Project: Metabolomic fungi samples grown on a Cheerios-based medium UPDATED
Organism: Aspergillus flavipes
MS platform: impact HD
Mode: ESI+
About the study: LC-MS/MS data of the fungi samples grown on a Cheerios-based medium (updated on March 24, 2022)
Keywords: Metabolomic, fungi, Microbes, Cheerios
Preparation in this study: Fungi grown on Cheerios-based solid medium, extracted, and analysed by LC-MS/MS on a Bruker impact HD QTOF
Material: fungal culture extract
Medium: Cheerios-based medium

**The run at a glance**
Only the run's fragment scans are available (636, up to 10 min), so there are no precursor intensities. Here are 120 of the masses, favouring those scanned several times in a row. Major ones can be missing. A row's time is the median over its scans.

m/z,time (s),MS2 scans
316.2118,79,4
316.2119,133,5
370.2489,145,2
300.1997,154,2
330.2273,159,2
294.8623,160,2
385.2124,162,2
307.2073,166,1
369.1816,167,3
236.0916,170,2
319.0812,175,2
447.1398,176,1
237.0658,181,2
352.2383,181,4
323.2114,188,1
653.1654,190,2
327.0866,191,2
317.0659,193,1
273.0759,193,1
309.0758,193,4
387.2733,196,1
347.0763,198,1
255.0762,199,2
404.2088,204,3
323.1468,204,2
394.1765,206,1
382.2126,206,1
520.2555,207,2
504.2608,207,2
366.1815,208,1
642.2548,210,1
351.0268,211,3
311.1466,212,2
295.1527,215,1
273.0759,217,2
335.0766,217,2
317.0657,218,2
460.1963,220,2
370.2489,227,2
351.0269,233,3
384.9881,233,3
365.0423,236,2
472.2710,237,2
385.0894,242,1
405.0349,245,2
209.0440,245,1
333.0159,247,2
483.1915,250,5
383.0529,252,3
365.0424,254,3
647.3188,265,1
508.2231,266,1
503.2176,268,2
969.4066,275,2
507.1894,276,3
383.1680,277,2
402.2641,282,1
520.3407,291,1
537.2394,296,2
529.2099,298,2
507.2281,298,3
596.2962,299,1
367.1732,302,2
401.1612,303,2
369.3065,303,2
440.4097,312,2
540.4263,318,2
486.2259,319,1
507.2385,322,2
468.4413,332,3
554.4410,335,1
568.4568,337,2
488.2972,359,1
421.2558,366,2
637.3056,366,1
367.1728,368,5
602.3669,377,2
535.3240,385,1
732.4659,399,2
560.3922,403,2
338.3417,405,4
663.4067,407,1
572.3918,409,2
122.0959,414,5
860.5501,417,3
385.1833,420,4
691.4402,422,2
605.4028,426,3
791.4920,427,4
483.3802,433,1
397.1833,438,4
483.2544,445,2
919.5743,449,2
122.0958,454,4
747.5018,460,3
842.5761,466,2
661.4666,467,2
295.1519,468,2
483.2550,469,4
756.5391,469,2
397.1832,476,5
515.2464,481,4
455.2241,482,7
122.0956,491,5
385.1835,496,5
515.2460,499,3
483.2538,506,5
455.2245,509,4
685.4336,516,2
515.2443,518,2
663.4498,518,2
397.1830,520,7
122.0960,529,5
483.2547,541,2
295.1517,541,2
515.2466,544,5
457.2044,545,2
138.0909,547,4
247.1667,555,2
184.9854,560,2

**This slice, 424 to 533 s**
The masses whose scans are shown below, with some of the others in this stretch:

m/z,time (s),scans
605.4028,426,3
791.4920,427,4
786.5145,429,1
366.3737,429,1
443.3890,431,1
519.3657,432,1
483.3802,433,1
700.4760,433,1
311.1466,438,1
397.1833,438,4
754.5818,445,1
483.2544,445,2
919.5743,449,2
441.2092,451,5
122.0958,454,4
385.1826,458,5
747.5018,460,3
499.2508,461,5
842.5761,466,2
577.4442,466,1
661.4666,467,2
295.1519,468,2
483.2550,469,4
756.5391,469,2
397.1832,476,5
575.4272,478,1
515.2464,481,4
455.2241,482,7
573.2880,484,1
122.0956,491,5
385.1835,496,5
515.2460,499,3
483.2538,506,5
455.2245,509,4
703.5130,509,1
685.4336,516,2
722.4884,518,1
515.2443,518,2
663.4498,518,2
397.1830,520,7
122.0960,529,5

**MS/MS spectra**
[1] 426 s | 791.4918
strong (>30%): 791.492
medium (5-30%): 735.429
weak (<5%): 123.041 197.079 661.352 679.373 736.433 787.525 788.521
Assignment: Tentative composition C42H72NaO12+. A better scan would help confirm this. (p = 0.74).
Peaks: 197.079: C8H14NaO4+ | 735.429: C38H64NaO12+ | 791.492: precursor

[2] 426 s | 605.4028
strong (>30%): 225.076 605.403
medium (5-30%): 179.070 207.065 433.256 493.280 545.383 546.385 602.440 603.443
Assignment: Tentative composition C33H58NaO8+. (p = 0.58).
Peaks: 179.070: C10H11O3+ | 207.065: C11H11O4+ | 225.076: C11H13O5+ | 433.256: C23H38NaO6+ | 545.383: C33H53O6+ | 605.403: precursor

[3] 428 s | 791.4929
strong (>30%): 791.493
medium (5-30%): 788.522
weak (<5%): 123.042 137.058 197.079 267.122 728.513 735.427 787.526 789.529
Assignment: Tentative composition C42H72NaO12+. A better scan would help confirm this. (p = 0.71).
Peaks: 137.058: C6H10NaO2+ | 267.122: C14H19O5+ | 735.427: C38H64NaO12+ | 791.493: precursor

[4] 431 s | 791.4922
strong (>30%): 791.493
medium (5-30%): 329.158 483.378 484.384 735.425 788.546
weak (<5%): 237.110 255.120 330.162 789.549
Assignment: Tentative composition C42H72NaO12+. A better scan would help confirm this. (p = 0.75).
Peaks: 237.110: C11H18NaO4+ | 255.120: C11H20NaO5+ | 329.158: C16H25O7+ | 483.378: C30H52NaO3+ | 791.493: precursor

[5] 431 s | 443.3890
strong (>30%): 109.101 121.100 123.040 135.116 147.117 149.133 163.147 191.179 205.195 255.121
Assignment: C30H51O2+; most likely C30H50O2 as [M+H]+. No structure assigned. (p = 0.96).
Peaks: 109.101: C8H13+ | 121.100: C9H13+ | 135.116: C10H15+ | 147.117: C11H15+ | 149.133: C11H17+ | 163.147: C12H19+ | 191.179: C14H23+ | 205.195: C15H25+

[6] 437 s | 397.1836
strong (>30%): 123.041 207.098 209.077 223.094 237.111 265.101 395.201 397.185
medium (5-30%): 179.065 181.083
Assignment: Tentative composition C18H30NaO8+. A better scan would help confirm this. (p = 0.75).
Peaks: 181.083: C8H14NaO3+ | 207.098: C10H16NaO3+ | 223.094: C10H16NaO4+ | 237.111: C13H17O4+ | 397.185: precursor

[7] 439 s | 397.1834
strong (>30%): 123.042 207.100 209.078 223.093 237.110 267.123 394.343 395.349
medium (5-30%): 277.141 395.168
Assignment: Tentative composition C18H30NaO8+. (p = 0.77).
Peaks: 207.100: C12H15O3+ | 209.078: C9H14NaO4+ | 223.093: C10H16NaO4+ | 237.110: C11H18NaO4+ | 267.123: C14H19O5+ | 277.141: C14H22NaO4+

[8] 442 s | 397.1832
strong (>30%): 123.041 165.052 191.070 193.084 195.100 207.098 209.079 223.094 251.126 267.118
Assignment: Tentative composition C18H30NaO8+. A better scan would help confirm this. (p = 0.75).
Peaks: 165.052: C7H10NaO3+ | 191.070: C11H11O3+ | 193.084: C9H14NaO3+ | 209.079: C9H14NaO4+ | 223.094: C10H16NaO4+ | 251.126: C12H20NaO4+

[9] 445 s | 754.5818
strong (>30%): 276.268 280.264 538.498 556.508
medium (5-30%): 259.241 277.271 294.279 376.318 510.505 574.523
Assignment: C43H80NO9+; most likely C43H79NO9 as [M+H]+. No structure assigned. (p = 0.97).
Peaks: 259.241: C19H31+ | 276.268: C19H34N+ | 280.264: C18H34NO+ | 294.279: C19H36NO+ | 556.508: C37H66NO2+

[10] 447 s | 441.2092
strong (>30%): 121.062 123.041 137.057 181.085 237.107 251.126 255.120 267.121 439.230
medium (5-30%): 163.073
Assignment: C20H34NaO9+; most likely C20H34O9 as [M+Na]+. No structure assigned. A better scan would help confirm this. (p = 0.81).
Peaks: 121.062: C6H10NaO+ | 137.057: C6H10NaO2+ | 163.073: C8H12NaO2+ | 181.085: C10H13O3+ | 251.126: C12H20NaO4+ | 255.120: C11H20NaO5+

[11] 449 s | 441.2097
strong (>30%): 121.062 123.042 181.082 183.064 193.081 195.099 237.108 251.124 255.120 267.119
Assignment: C20H34NaO9+; most likely C20H34O9 as [M+Na]+. No structure assigned. A better scan would help confirm this. (p = 0.81).
Peaks: 121.062: C6H10NaO+ | 183.064: C9H11O4+ | 195.099: C9H16NaO3+ | 255.120: C11H20NaO5+

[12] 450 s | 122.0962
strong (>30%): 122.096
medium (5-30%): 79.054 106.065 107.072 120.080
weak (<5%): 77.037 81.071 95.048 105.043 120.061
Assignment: C8H12N+; most likely C8H11N as [M+H]+. No structure assigned. A better scan would help confirm this. (p = 0.83).
Peaks: 79.054: C6H7+ | 106.065: C7H8N+ | 107.072: C7H9N+• | 122.096: precursor
Possible structures for C8H11N [M+H]+ (probability): 2,4,6-Trimethylpyridine, Cc1cc(C)nc(C)c1, p=0.17 | 3,5-Xylidine, Cc1cc(C)cc(N)c1, p=0.03 | 2,3-Xylidine, Cc1cccc(N)c1C, p=0.03 | 2,4-Dimethylaniline, Cc1ccc(N)c(C)c1, p=0.03 | something else, p=0.74

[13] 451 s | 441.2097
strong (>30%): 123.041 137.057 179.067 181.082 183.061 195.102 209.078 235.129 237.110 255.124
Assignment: C20H34NaO9+; most likely C20H34O9 as [M+Na]+. No structure assigned. A better scan would help confirm this. (p = 0.81).
Peaks: 137.057: C6H10NaO2+ | 179.067: C8H12NaO3+ | 195.102: C11H15O3+ | 209.078: C9H14NaO4+ | 235.129: C12H20NaO3+ | 237.110: C11H18NaO4+

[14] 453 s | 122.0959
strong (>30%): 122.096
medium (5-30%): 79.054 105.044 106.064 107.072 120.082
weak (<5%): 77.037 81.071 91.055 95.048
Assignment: Losses from the precursor: C2H7N to 77.037. Low-mass fragments fit 106.064 C7H8N+, 79.054 C6H7+.

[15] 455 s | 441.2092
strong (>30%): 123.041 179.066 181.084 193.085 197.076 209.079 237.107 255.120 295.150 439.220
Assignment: C20H34NaO9+; most likely C20H34O9 as [M+Na]+. No structure assigned. A better scan would help confirm this. (p = 0.81).
Peaks: 193.085: C11H13O3+ | 209.079: C9H14NaO4+ | 255.120: C11H20NaO5+

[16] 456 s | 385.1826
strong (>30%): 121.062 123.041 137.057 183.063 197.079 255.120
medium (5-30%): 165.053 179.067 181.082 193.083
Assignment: Tentative composition C17H30NaO8+. (p = 0.60).
Peaks: 121.062: C6H10NaO+ | 137.057: C6H10NaO2+ | 165.053: C9H9O3+ | 179.067: C8H12NaO3+ | 183.063: C7H12NaO4+ | 193.083: C9H14NaO3+ | 197.079: C8H14NaO4+ | 255.120: C11H20NaO5+

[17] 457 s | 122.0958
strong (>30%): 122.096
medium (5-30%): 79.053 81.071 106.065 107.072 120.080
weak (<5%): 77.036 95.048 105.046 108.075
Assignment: Low-mass fragments fit 106.065 C7H8N+.

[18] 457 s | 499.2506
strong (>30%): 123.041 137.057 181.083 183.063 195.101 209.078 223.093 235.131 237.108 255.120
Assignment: Unassigned.

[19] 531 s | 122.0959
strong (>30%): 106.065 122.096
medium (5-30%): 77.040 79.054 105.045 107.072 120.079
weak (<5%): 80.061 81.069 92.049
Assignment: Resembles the [M+H]+ spectrum of 3,5-Dimethylpyridine (Cc1cncc(C)c1, m/z 108.0808); the precursor differs by +CH2. Likely C8H11N, observed as [M+H]+. Probably one more CH2 (methylated form or homolog); the site is not known. The scaffold is a hypothesis.
Peaks: 79.054: C6H7+ | 81.069: C6H9+ | 92.049: C6H6N+ | 106.065: C7H8N+ | 107.072: C7H9N+• | 122.096: precursor

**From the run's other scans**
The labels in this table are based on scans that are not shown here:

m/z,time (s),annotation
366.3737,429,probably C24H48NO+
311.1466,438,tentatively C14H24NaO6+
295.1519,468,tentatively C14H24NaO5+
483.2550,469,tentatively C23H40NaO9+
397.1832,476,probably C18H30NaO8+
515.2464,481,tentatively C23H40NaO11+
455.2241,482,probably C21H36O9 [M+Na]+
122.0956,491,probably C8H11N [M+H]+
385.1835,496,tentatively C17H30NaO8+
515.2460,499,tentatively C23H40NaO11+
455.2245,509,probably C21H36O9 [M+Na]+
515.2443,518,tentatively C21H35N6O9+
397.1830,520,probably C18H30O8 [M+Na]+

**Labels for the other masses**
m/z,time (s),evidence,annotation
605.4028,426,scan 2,tentatively C33H58NaO8+
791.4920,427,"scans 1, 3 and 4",tentatively C42H72NaO12+
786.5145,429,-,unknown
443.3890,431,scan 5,probably C30H50O2 [M+H]+
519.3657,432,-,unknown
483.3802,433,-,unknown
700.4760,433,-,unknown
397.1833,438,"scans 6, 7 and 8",tentatively C18H30NaO8+
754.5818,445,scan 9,probably C43H79NO9 [M+H]+
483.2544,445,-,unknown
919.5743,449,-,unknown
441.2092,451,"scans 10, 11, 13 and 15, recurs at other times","probably C20H34O9 [M+Na]+ (perhaps background, or a peak's tail)"
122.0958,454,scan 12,probably C8H11N [M+H]+
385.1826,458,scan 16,tentatively C17H30NaO8+
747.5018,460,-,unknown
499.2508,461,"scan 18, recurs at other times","unknown (perhaps background, or a peak's tail)"
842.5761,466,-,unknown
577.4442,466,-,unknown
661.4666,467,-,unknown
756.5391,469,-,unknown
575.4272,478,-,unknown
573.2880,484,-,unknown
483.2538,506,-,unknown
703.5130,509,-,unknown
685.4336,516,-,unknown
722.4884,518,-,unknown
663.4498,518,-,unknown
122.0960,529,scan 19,probably C8H11N [M+H]+